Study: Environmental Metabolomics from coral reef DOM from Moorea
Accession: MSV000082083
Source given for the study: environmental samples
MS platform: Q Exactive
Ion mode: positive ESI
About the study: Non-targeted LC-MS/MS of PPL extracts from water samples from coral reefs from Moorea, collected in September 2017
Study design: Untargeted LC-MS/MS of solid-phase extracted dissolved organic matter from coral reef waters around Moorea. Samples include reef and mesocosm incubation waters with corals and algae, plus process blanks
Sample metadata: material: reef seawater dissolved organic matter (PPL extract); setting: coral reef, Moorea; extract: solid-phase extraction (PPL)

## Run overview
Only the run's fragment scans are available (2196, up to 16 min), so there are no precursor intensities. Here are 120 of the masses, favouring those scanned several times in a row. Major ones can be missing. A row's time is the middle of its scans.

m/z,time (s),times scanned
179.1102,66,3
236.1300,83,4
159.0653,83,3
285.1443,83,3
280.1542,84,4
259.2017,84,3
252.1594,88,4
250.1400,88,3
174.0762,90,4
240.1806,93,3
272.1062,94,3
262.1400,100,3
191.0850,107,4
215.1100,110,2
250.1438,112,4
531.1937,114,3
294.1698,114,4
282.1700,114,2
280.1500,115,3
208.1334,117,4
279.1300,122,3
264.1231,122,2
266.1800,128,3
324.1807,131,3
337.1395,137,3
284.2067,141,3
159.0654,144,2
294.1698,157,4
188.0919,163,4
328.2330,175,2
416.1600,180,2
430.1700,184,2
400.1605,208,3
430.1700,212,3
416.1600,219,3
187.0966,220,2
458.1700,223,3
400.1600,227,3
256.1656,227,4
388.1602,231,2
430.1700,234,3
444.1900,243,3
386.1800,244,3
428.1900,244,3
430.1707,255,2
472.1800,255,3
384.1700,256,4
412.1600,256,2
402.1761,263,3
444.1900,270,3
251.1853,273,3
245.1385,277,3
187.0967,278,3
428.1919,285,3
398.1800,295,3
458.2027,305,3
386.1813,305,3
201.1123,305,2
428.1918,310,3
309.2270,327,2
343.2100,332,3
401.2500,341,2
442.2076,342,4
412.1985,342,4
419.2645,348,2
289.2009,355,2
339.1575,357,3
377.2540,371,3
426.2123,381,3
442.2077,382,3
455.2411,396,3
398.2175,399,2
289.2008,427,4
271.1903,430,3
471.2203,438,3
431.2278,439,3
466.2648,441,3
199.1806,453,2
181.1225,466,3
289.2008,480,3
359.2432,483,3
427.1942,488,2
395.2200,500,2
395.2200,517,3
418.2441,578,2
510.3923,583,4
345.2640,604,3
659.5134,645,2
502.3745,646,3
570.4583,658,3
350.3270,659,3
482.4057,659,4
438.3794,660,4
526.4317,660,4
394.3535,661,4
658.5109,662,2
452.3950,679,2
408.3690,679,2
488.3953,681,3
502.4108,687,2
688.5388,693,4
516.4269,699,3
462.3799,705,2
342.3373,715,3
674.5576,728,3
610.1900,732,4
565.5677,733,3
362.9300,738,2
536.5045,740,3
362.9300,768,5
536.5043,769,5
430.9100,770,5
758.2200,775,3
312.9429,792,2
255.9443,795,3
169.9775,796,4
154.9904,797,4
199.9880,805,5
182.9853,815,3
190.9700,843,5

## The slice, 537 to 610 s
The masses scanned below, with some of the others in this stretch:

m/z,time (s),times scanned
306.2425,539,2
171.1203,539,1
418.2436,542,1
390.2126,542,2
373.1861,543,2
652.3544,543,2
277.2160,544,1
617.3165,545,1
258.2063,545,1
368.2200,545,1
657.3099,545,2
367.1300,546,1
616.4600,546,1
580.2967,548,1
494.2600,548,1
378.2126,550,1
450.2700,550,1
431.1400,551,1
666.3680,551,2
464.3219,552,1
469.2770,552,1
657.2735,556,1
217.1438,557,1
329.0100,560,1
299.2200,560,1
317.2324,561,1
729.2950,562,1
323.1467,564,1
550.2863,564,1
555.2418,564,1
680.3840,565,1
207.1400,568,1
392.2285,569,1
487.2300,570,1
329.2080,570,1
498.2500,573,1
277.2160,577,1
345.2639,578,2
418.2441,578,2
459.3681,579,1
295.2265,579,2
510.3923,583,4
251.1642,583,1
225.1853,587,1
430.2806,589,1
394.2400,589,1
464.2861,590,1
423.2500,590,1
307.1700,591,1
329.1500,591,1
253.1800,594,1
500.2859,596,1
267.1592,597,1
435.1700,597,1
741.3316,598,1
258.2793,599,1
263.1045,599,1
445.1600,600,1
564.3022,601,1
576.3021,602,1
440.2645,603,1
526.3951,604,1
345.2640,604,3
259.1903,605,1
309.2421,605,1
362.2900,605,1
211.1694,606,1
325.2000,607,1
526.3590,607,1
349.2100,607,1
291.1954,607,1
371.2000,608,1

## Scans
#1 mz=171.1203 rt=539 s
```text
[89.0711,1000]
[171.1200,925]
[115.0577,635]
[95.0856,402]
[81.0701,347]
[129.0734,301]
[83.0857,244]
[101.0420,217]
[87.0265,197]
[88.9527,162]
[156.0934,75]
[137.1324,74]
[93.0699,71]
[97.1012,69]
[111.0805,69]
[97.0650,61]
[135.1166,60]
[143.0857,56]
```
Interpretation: Likely formula C10H18S ([M+H]+, ion C10H19S+). (p = 0.75).
Peaks: 81.0701 C6H9+ (loss of C4H10S) | 83.0857 C6H11+ (loss of C4H8S) | 87.0265 C4H7S+ (loss of C6H12) | 93.0699 C7H9+ | 95.0856 C7H11+ (loss of C3H8S) | 97.1012 C7H13+ (loss of C3H6S) | 101.0420 C5H9S+ (loss of C5H10) | 115.0577 C6H11S+ (loss of C4H8) | 129.0734 C7H13S+ (loss of C3H6) | 135.1166 C10H15+ | 137.1324 C10H17+ (loss of H2S) | 171.1200 precursor

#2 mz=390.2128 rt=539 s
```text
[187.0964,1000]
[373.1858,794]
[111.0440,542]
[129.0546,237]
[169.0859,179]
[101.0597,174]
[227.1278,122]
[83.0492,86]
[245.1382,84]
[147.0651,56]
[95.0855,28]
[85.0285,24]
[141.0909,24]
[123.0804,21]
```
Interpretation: Ion formula C18H32NO8+; adduct and structure open. (p = 1.00). Class: Carboxylic acids and derivatives.
Peaks: 83.0492 C5H7O+ | 101.0597 C5H9O2+ | 111.0440 C6H7O2+ | 129.0546 C6H9O3+ | 147.0651 C6H11O4+ | 169.0859 C9H13O3+ | 187.0964 C9H15O4+ | 227.1278 C12H19O4+ (loss of C6H13NO4) | 245.1382 C12H21O5+ (loss of C6H11NO3) | 373.1858 C18H29O8+ (loss of NH3)

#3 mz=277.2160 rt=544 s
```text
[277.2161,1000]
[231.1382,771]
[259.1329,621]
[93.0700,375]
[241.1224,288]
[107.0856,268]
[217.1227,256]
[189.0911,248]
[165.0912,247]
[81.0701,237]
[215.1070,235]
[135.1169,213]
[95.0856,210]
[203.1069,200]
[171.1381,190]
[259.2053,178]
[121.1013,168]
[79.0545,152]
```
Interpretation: Ion formula C18H29O2+; adduct and structure open. (p = 0.97).
Peaks: 79.0545 C6H7+ (loss of C12H22O2) | 81.0701 C6H9+ (loss of C12H20O2) | 93.0700 C7H9+ (loss of C11H20O2) | 95.0856 C7H11+ (loss of C11H18O2) | 107.0856 C8H11+ (loss of C10H18O2) | 121.1013 C9H13+ (loss of C9H16O2) | 135.1169 C10H15+ (loss of C8H14O2) | 165.0912 C10H13O2+ (loss of C8H16) | 171.1381 C10H19O2+ (loss of C8H10) | 259.2053 C18H27O+ (loss of H2O) | 277.2161 precursor

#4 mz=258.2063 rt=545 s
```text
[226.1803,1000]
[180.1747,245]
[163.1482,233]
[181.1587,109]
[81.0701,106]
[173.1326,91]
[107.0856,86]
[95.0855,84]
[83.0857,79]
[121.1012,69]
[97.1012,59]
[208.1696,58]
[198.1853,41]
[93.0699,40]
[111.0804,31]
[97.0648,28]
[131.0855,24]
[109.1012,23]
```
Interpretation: Ion formula C14H28NO3+; adduct and structure open. (p = 1.00). Class: Fatty Acyls.
Peaks: 81.0701 C6H9+ (loss of C8H19NO3) | 83.0857 C6H11+ (loss of C8H17NO3) | 95.0855 C7H11+ (loss of C7H17NO3) | 97.1012 C7H13+ (loss of C7H15NO3) | 107.0856 C8H11+ | 121.1012 C9H13+ | 163.1482 C12H19+ | 173.1326 C13H17+ | 180.1747 C12H22N+ (loss of C2H6O3) | 181.1587 C12H21O+ (loss of C2H7NO2) | 198.1853 C12H24NO+ (loss of C2H4O2) | 208.1696 C13H22NO+ | 226.1803 C13H24NO2+ (loss of CH4O)

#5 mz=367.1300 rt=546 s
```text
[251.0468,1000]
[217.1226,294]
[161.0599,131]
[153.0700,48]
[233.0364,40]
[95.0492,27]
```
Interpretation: Candidate ion formulas, none certain: C18H24O6P+, score 0.09.

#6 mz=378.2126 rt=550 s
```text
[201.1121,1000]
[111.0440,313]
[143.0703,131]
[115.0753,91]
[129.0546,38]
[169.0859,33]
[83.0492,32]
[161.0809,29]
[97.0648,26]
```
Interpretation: Likely formula C17H28O8 ([M+NH4]+, ion C17H32NO8+). (p = 1.00).
Peaks: 111.0440 C6H7O2+ | 115.0753 C6H11O2+ | 143.0703 C7H11O3+ | 201.1121 C10H17O4+ (loss of C7H15NO4)

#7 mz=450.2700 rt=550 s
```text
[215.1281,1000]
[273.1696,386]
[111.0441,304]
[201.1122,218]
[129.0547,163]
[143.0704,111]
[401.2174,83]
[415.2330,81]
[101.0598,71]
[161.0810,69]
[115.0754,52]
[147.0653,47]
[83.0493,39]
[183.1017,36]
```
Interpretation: Likely formula C21H36O9 ([M+NH4]+, ion C21H40NO9+). (p = 0.99).
Peaks: 101.0598 C5H9O2+ | 111.0441 C6H7O2+ | 115.0754 C6H11O2+ | 129.0547 C6H9O3+ | 143.0704 C7H11O3+ | 147.0653 C6H11O4+ | 161.0810 C7H13O4+ | 201.1122 C10H17O4+ | 215.1281 C11H19O4+ | 273.1696 C14H25O5+ (loss of C7H15NO4) | 401.2174 C20H33O8+ | 415.2330 C21H35O8+ (loss of H2O + NH3)

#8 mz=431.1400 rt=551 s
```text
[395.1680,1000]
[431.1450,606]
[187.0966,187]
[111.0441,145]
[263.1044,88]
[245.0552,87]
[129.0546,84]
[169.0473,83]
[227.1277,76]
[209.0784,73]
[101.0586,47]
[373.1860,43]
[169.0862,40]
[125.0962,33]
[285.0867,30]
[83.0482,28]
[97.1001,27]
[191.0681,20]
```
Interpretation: Fragments with one fitting formula: 129.0546 C6H9O3+, 111.0441 C6H7O2+.

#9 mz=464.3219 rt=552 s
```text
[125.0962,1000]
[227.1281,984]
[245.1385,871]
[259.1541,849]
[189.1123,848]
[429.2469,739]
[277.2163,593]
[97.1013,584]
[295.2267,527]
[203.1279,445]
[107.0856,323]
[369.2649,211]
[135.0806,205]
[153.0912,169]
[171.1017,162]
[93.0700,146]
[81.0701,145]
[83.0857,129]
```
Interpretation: Tentative composition C23H46NO8+. (p = 0.52).
Peaks: 81.0701 C6H9+ | 83.0857 C6H11+ | 93.0700 C7H9+ | 97.1013 C7H13+ | 107.0856 C8H11+ | 125.0962 C8H13O+ | 135.0806 C9H11O+ | 153.0912 C9H13O2+ | 171.1017 C9H15O3+ | 189.1123 C9H17O4+ | 203.1279 C10H19O4+ | 227.1281 C12H19O4+ | 245.1385 C12H21O5+ | 259.1541 C13H23O5+ | 369.2649 C21H37O5+

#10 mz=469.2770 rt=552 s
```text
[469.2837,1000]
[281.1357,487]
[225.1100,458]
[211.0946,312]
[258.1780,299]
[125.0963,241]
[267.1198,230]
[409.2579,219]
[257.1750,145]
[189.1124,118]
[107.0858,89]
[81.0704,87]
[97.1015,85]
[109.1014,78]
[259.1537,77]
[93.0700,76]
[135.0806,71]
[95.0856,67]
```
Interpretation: Fragments with one fitting formula: 135.0806 C9H11O+, 125.0963 C8H13O+, 109.1014 C8H13+, 107.0858 C8H11+, 97.1015 C7H13+, 95.0856 C7H11+, 93.0700 C7H9+, 81.0704 C6H9+. Candidate ion formulas, none certain: C23H42NaO8+, score 0.19.

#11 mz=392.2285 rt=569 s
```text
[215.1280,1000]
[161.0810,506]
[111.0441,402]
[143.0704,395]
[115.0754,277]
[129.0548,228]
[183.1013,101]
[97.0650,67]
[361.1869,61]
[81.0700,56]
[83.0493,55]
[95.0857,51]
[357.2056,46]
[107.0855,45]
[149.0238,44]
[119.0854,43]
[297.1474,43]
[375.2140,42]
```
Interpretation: Likely formula C18H30O8 ([M+NH4]+, ion C18H34NO8+). (p = 0.97).
Candidates for C18H30O8 [M+NH4]+, with the chance of each: 0.26 COC(=O)CCCCC(=O)OCCCCOC(=O)CCCCC(=O)OC | 0.74 not listed
Peaks: 81.0700 C6H9+ | 83.0493 C5H7O+ | 95.0857 C7H11+ | 97.0650 C6H9O+ | 107.0855 C8H11+ | 111.0441 C6H7O2+ | 115.0754 C6H11O2+ | 119.0854 C9H11+ | 129.0548 C6H9O3+ | 143.0704 C7H11O3+ | 149.0238 C8H5O3+ | 161.0810 C7H13O4+ | 183.1013 C10H15O3+ | 215.1280 C11H19O4+ (loss of C7H15NO4) | 361.1869 C17H29O8+ (loss of CH5N)

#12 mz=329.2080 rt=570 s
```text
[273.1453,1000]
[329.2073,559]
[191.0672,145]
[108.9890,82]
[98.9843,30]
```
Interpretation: Precursor loses C4H8 to 273.1453. Candidate ion formulas, none certain: C17H33N2S2+, score 0.23; C16H29N2O5+, score 0.11.

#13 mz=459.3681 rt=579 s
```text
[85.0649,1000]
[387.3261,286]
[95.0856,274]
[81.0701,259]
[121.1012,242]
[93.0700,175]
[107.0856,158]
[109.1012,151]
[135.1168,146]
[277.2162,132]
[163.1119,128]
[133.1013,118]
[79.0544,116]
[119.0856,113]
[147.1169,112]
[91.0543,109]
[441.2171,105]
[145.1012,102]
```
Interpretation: Likely formula C26H50O6 ([M+H]+, ion C26H51O6+). (p = 0.72).
Peaks: 79.0544 C6H7+ | 81.0701 C6H9+ | 85.0649 C5H9O+ | 91.0543 C7H7+ | 93.0700 C7H9+ | 95.0856 C7H11+ | 107.0856 C8H11+ | 109.1012 C8H13+ | 119.0856 C9H11+ | 121.1012 C9H13+ | 133.1013 C10H13+ | 135.1168 C10H15+ | 145.1012 C11H13+ | 147.1169 C11H15+ | 163.1119 C11H15O+ | 387.3261 C26H43O2+

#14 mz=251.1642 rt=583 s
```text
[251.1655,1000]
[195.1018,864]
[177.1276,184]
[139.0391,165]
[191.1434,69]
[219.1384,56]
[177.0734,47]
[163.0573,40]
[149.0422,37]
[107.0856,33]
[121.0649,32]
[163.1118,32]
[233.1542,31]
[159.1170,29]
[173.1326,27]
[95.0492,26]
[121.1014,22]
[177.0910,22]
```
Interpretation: Ion formula C15H23O3+; adduct and structure open. (p = 1.00).
Peaks: 139.0391 C7H7O3+ (loss of C8H16) | 177.1276 C12H17O+ (loss of C3H6O2) | 191.1434 C13H19O+ (loss of C2H4O2) | 195.1018 C11H15O3+ (loss of C4H8) | 219.1384 C14H19O2+ (loss of CH4O) | 251.1655 precursor

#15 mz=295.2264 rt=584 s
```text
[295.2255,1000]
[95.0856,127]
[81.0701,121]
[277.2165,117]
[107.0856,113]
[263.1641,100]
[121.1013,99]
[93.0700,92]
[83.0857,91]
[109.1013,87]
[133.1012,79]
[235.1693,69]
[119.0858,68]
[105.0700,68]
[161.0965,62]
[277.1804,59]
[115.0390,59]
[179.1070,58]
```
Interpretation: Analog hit: 8-[3-oxo-2-[(E)-pent-2-enyl]cyclopenten-1-yl]octanoic acid | CCC=CCC1=C(CCCCCCCC(=O)O)CCC1=O | [M+H]+ | delta +2.0157 | +H2. Formula C18H30O3, [M+H]+. The formula is firmer than the structure.
Peaks: 81.0701 C6H9+ | 83.0857 C6H11+ | 93.0700 C7H9+ | 95.0856 C7H11+ | 105.0700 C8H9+ (loss of C10H22O3) | 107.0856 C8H11+ (loss of C10H20O3) | 109.1013 C8H13+ (loss of C10H18O3) | 119.0858 C9H11+ (loss of C9H20O3) | 121.1013 C9H13+ (loss of C9H18O3) | 133.1012 C10H13+ (loss of C8H18O3) | 235.1693 C15H23O2+ (loss of C3H8O) | 277.2165 C18H29O2+ (loss of H2O) | 295.2255 precursor

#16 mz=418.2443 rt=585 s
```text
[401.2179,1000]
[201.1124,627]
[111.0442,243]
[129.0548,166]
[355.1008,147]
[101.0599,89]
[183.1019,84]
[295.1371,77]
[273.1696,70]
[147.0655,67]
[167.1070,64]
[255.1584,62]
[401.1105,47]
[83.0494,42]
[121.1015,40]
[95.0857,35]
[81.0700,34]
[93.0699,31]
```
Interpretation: Ion formula C20H36NO8+; adduct and structure open. (p = 1.00).
Peaks: 83.0494 C5H7O+ | 101.0599 C5H9O2+ | 111.0442 C6H7O2+ | 129.0548 C6H9O3+ | 147.0655 C6H11O4+ | 167.1070 C10H15O2+ | 183.1019 C10H15O3+ | 201.1124 C10H17O4+ | 255.1584 C14H23O4+ (loss of C6H13NO4) | 273.1696 C14H25O5+ (loss of C6H11NO3) | 401.2179 C20H33O8+ (loss of NH3)

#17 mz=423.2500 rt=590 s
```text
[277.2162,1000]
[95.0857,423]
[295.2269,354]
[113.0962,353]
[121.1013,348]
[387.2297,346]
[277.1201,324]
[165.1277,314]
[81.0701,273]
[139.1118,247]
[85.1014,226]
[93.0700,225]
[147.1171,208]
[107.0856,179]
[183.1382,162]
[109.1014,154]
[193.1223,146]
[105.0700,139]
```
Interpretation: Precursor loses 2 H2O to 387.2297. Candidate ion formulas, none certain: C20H40O7P+, score 0.63; C22H35N2O6+, score 0.29. The first would be C20H39O7P as [M+H]+. Assuming C20H40O7P+: fragment formulas: 387.2297 C20H36O5P+, 295.2269 C18H31O3+, 277.2162 C18H29O2+, 277.1201 C12H22O5P+, 193.1223 C12H17O2+, 183.1382 C11H19O2+, 165.1277 C11H17O+, 147.1171 C11H15+, 139.1118 C9H15O+, 121.1013 C9H13+, 113.0962 C7H13O+, 109.1014 C8H13+, 107.0856 C8H11+, 105.0700 C8H9+, 95.0857 C7H11+, 93.0700 C7H9+, 85.1014 C6H13+, 81.0701 C6H9+.

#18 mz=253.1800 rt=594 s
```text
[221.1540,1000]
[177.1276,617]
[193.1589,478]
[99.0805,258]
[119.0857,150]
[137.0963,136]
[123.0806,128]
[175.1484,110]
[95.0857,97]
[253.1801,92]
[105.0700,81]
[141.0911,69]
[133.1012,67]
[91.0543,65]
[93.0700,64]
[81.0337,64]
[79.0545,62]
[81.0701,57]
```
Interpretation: Ion formula C15H25O3+; adduct and structure open. (p = 1.00). Class: Fatty Acyls.
Peaks: 79.0545 C6H7+ (loss of C9H18O3) | 81.0337 C5H5O+ (loss of C10H20O2) | 81.0701 C6H9+ (loss of C9H16O3) | 91.0543 C7H7+ (loss of C8H18O3) | 93.0700 C7H9+ (loss of C8H16O3) | 95.0857 C7H11+ (loss of C8H14O3) | 99.0805 C6H11O+ (loss of C9H14O2) | 105.0700 C8H9+ (loss of C7H16O3) | 119.0857 C9H11+ (loss of C6H14O3) | 123.0806 C8H11O+ (loss of C7H14O2) | 133.1012 C10H13+ (loss of C5H12O3) | 137.0963 C9H13O+ (loss of C6H12O2) | 141.0911 C8H13O2+ (loss of C7H12O) | 175.1484 C13H19+ (loss of C2H6O3) | 177.1276 C12H17O+ (loss of C3H8O2) | 193.1589 C13H21O+ (loss of C2H4O2) | 221.1540 C14H21O2+ (loss of CH4O) | 253.1801 precursor

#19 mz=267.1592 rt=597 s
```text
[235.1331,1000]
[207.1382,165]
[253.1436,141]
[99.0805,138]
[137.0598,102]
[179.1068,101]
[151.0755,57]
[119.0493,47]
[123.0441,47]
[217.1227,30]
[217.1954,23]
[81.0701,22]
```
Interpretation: Likely formula C15H22O4 ([M+H]+, ion C15H23O4+). (p = 0.96).
Peaks: 99.0805 C6H11O+ (loss of C9H12O3) | 119.0493 C8H7O+ (loss of C7H16O3) | 123.0441 C7H7O2+ (loss of C8H16O2) | 137.0598 C8H9O2+ (loss of C7H14O2) | 151.0755 C9H11O2+ (loss of C6H12O2) | 179.1068 C11H15O2+ (loss of C4H8O2) | 207.1382 C13H19O2+ (loss of C2H4O2) | 235.1331 C14H19O3+ (loss of CH4O) | 253.1436 C14H21O4+ (loss of CH2)

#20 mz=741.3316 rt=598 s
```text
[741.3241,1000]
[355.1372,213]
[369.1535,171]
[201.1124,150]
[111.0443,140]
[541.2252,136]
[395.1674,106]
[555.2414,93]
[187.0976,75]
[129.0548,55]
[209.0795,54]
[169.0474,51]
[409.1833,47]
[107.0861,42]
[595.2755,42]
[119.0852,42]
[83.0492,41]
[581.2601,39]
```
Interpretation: Fragments with one fitting formula: 129.0548 C6H9O3+, 119.0852 C9H11+, 111.0443 C6H7O2+, 107.0861 C8H11+, 83.0492 C5H7O+.

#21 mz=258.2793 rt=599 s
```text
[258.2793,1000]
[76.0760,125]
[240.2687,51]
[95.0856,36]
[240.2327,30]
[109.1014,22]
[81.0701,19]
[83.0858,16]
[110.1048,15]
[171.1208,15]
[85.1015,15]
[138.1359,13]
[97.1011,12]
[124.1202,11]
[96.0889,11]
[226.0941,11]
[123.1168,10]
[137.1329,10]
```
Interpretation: Likely formula C16H35NO ([M+H]+, ion C16H36NO+). (p = 0.75).
Candidates for C16H35NO [M+H]+, with the chance of each: 0.12 CCCCCCCCCCCC(C)NCCCO (in silico) | 0.06 CCCCCCCCCCCC(C)NCC(C)O (in silico) | 0.82 not listed
Peaks: 76.0760 C3H10NO+ (loss of C13H26) | 81.0701 C6H9+ | 83.0858 C6H11+ | 85.1015 C6H13+ (loss of C10H23NO) | 95.0856 C7H11+ | 97.1011 C7H13+ | 109.1014 C8H13+ | 123.1168 C9H15+ | 137.1329 C10H17+ | 240.2687 C16H34N+ (loss of H2O) | 258.2793 precursor

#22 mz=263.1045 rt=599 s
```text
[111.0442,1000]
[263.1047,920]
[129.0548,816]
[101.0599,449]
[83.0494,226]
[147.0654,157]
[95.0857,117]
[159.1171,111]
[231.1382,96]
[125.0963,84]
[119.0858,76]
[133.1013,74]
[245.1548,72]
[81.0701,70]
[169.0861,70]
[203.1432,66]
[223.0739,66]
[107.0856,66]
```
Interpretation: Fragments with one fitting formula: 169.0861 C9H13O3+, 159.1171 C12H15+, 147.0654 C6H11O4+, 133.1013 C10H13+, 129.0548 C6H9O3+, 125.0963 C8H13O+, 119.0858 C9H11+, 111.0442 C6H7O2+, 107.0856 C8H11+, 101.0599 C5H9O2+, 95.0857 C7H11+, 83.0494 C5H7O+, 81.0701 C6H9+. Candidate ion formulas, none certain: C11H20O5P+, score 0.14.

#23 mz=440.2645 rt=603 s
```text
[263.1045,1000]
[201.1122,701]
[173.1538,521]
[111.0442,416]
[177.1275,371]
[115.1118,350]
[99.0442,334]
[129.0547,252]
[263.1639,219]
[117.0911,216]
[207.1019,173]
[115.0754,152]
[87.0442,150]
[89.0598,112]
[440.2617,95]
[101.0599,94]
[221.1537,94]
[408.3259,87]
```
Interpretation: Tentative composition C23H38NO7+. (p = 0.53).
Peaks: 87.0442 C4H7O2+ | 89.0598 C4H9O2+ | 99.0442 C5H7O2+ | 101.0599 C5H9O2+ | 111.0442 C6H7O2+ | 115.0754 C6H11O2+ | 115.1118 C7H15O+ | 117.0911 C6H13O2+ | 129.0547 C6H9O3+ | 173.1538 C10H21O2+ | 177.1275 C12H17O+ | 201.1122 C10H17O4+ | 207.1019 C12H15O3+ | 221.1537 C14H21O2+ | 263.1639 C16H23O3+ (loss of C7H15NO4) | 440.2617 precursor

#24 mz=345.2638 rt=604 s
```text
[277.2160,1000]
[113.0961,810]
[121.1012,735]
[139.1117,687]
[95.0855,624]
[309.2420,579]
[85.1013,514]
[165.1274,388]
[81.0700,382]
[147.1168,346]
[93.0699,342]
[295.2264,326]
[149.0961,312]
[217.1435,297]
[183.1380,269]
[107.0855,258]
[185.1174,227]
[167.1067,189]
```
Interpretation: A weak lead: FA 18:1;O3 methyl ester, C19H36O5, [M+H]+. (p = 0.54).
Peaks: 81.0700 C6H9+ | 85.1013 C6H13+ | 93.0699 C7H9+ | 95.0855 C7H11+ | 107.0855 C8H11+ | 113.0961 C7H13O+ | 121.1012 C9H13+ | 139.1117 C9H15O+ | 147.1168 C11H15+ | 149.0961 C10H13O+ | 165.1274 C11H17O+ | 167.1067 C10H15O2+ | 183.1380 C11H19O2+ (loss of C8H18O3) | 185.1174 C10H17O3+ (loss of C9H20O2) | 217.1435 C11H21O4+ (loss of C8H16O) | 277.2160 C18H29O2+ | 295.2264 C18H31O3+ | 309.2420 C19H33O3+ (loss of 2 H2O)

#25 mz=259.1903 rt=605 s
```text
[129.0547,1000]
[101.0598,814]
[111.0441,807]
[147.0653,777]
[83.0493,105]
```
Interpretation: Likely Mono(2-ethylhexyl) adipate, CCCCC(CC)COC(=O)CCCCC(=O)O or a close isomer (C14H26O4, [M+H]+). (p = 0.82).
Candidates for C14H26O4 [M+H]+, with the chance of each: 0.20 Mono(2-ethylhexyl) adipate, CCCCC(CC)COC(=O)CCCCC(=O)O | 0.04 Diisobutyl adipate, CC(C)COC(=O)CCCCC(=O)OCC(C)C | 0.76 not listed
Peaks: 83.0493 C5H7O+ (loss of C9H20O3) | 101.0598 C5H9O2+ (loss of C9H18O2) | 111.0441 C6H7O2+ | 129.0547 C6H9O3+ (loss of C8H18O) | 147.0653 C6H11O4+ (loss of C8H16)

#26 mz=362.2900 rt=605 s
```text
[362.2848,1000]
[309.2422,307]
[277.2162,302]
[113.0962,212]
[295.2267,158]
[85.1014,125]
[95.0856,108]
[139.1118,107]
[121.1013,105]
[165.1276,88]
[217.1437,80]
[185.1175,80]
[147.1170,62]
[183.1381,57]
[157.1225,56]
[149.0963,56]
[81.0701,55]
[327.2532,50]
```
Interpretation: Appears at about the same time as scan 24, and together they fit one molecule, C19H36O5, as [M+H]+ there and [M+NH4]+ here. Going by this scan only: Precursor loses H2O + NH3 to 327.2532. Candidate ion formulas, none certain: C19H40NO5+, score 0.87. Assuming C19H40NO5+: peaks explained: 327.2532 C19H35O4+, 309.2422 C19H33O3+, 295.2267 C18H31O3+, 277.2162 C18H29O2+, 217.1437 C11H21O4+, 185.1175 C10H17O3+, 183.1381 C11H19O2+, 165.1276 C11H17O+, 157.1225 C9H17O2+, 149.0963 C10H13O+, 147.1170 C11H15+, 139.1118 C9H15O+, 121.1013 C9H13+, 113.0962 C7H13O+, 95.0856 C7H11+, 85.1014 C6H13+, 81.0701 C6H9+.

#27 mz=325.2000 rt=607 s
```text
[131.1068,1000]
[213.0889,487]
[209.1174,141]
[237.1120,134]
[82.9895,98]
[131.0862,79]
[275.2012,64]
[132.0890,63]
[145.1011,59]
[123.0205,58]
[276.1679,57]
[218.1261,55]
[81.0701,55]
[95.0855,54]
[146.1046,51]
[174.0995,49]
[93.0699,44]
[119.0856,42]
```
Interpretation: Tentative composition C18H29O5+. A better scan would help confirm this. (p = 0.60).
Peaks: 81.0701 C6H9+ | 93.0699 C7H9+ | 95.0855 C7H11+ | 119.0856 C9H11+ | 131.0862 C10H11+ (loss of C8H18O5) | 131.1068 C7H15O2+ (loss of C11H14O3) | 145.1011 C11H13+ (loss of C7H16O5) | 209.1174 C12H17O3+ (loss of C6H12O2) | 237.1120 C13H17O4+ (loss of C5H12O)

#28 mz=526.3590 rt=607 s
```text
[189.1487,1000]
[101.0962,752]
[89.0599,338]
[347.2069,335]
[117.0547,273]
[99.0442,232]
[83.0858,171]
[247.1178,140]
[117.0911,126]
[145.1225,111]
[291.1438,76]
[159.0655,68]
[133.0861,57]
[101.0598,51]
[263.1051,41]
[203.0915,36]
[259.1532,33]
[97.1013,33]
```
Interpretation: [M+NH4]+ of C25H48O10; a weak lead is bis[2-[2-(2-butoxyethoxy)ethoxy]ethyl] pentanedioate, CCCCOCCOCCOCCOC(=O)CCCC(=O)OCCOCCOCCOCCCC or something close to it. (p = 0.50).
Candidates for C25H48O10 [M+NH4]+, with the chance of each: 0.18 bis[2-[2-(2-butoxyethoxy)ethoxy]ethyl] pentanedioate, CCCCOCCOCCOCCOC(=O)CCCC(=O)OCCOCCOCCOCCCC | 0.82 not listed
Peaks: 83.0858 C6H11+ | 89.0599 C4H9O2+ | 99.0442 C5H7O2+ | 101.0598 C5H9O2+ | 101.0962 C6H13O+ | 117.0547 C5H9O3+ | 117.0911 C6H13O2+ | 133.0861 C6H13O3+ | 145.1225 C8H17O2+ | 159.0655 C7H11O4+ | 189.1487 C10H21O3+ | 247.1178 C11H19O6+

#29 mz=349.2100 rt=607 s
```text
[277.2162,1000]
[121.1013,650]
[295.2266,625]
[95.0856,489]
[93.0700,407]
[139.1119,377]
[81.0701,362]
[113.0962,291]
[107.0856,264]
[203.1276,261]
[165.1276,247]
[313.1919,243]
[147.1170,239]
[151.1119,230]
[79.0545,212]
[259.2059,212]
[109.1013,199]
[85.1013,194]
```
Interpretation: Fragments with one fitting formula: 165.1276 C11H17O+, 151.1119 C10H15O+, 147.1170 C11H15+, 139.1119 C9H15O+, 121.1013 C9H13+, 113.0962 C7H13O+, 109.1013 C8H13+, 107.0856 C8H11+, 95.0856 C7H11+, 93.0700 C7H9+, 85.1013 C6H13+, 81.0701 C6H9+, 79.0545 C6H7+.

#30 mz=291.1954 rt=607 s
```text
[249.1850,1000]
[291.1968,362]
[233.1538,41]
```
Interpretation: Ion formula C18H27O3+; adduct and structure open. (p = 1.00).
Peaks: 233.1538 C15H21O2+ (loss of C3H6O) | 249.1850 C16H25O2+ (loss of C2H2O) | 291.1968 precursor

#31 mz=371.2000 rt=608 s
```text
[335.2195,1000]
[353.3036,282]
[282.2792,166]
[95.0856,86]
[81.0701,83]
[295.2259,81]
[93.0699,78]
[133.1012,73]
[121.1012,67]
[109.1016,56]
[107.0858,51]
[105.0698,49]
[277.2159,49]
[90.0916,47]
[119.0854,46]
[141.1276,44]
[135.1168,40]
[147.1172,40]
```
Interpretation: Fragments with one fitting formula: 133.1012 C10H13+, 121.1012 C9H13+, 109.1016 C8H13+, 107.0858 C8H11+, 95.0856 C7H11+, 93.0699 C7H9+, 81.0701 C6H9+.

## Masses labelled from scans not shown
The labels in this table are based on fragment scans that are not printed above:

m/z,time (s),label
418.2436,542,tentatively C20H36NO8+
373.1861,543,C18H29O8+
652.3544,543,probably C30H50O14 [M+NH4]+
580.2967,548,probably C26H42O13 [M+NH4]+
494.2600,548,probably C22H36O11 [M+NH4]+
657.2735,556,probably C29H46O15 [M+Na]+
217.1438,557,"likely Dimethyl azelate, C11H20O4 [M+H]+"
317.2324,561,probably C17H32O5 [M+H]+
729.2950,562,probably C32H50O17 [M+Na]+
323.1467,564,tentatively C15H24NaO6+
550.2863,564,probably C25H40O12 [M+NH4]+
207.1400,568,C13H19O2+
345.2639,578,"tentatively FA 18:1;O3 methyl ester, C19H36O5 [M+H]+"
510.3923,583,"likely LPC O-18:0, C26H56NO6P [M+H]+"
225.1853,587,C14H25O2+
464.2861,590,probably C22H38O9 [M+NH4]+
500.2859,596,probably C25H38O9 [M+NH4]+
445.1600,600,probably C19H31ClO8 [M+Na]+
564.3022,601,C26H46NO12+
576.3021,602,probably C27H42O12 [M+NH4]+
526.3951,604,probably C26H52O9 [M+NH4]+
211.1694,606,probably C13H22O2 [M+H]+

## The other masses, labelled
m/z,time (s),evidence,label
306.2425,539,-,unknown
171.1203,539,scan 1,probably C10H18S [M+H]+
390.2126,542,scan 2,C18H32NO8+
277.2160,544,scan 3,C18H29O2+
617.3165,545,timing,probably [M+H-H2O]+ of the molecule that gives 652.3544 (C30H50O14)
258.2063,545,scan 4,C14H28NO3+
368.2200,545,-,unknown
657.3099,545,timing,probably [M+Na]+ of the molecule that gives 652.3544 (C30H50O14)
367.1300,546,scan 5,unknown
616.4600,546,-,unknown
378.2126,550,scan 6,probably C17H28O8 [M+NH4]+
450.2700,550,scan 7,probably C21H36O9 [M+NH4]+
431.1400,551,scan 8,unknown
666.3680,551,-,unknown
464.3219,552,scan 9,tentatively C23H46NO8+
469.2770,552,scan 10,unknown
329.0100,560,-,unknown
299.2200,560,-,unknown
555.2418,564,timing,probably [M+Na]+ of the molecule that gives 550.2863 (C25H40O12)
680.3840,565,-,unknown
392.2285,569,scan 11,probably C18H30O8 [M+NH4]+
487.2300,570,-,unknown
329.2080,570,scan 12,unknown
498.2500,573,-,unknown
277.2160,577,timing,probably [M+H-H2O]+ of the molecule that gives 295.2265 (C18H30O3)
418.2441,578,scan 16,C20H36NO8+
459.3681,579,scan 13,probably C26H50O6 [M+H]+
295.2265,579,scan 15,probably C18H30O3 [M+H]+
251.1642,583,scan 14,C15H23O3+
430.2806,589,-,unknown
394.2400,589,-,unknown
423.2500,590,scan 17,unknown
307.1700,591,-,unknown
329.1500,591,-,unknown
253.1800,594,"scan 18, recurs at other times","C15H25O3+ (perhaps background, or a peak's tail)"
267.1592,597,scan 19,probably C15H22O4 [M+H]+
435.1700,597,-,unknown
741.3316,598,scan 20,unknown
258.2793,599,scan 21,probably C16H35NO [M+H]+
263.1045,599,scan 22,unknown
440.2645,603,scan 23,tentatively C23H38NO7+
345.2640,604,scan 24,"tentatively FA 18:1;O3 methyl ester, C19H36O5 [M+H]+"
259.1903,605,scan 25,"likely Mono(2-ethylhexyl) adipate or an isomer, C14H26O4 [M+H]+, usually a lab contaminant"
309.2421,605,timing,probably [M+H-2H2O]+ of the molecule that gives 345.2640 (tentatively FA 18:1;O3 methyl ester)
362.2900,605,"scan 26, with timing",probably [M+NH4]+ of the molecule that gives 345.2640 (tentatively FA 18:1;O3 methyl ester)
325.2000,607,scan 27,tentatively C18H29O5+
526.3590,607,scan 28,"tentatively bis[2-[2-(2-butoxyethoxy)ethoxy]ethyl] pentanedioate or an isomer, C25H48O10 [M+NH4]+, usually a lab contaminant"
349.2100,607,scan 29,unknown
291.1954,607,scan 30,C18H27O3+
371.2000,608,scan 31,unknown

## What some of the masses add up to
- At 543 s, 3 masses probably come from one molecule, C30H50O14: 652.3544 [M+NH4]+, 657.3099 [M+Na]+ and 617.3165 [M+H-H2O]+.
- At 564 s, 2 masses probably come from one molecule, C25H40O12: 550.2863 [M+NH4]+ and 555.2418 [M+Na]+.
- At 579 s, 2 masses probably come from one molecule, C18H30O3: 295.2265 [M+H]+ and 277.2160 [M+H-H2O]+.
- At 604 s, 3 masses probably come from one molecule, tentatively FA 18:1;O3 methyl ester (C19H36O5): 345.2640 [M+H]+, 362.2900 [M+NH4]+ and 309.2421 [M+H-2H2O]+.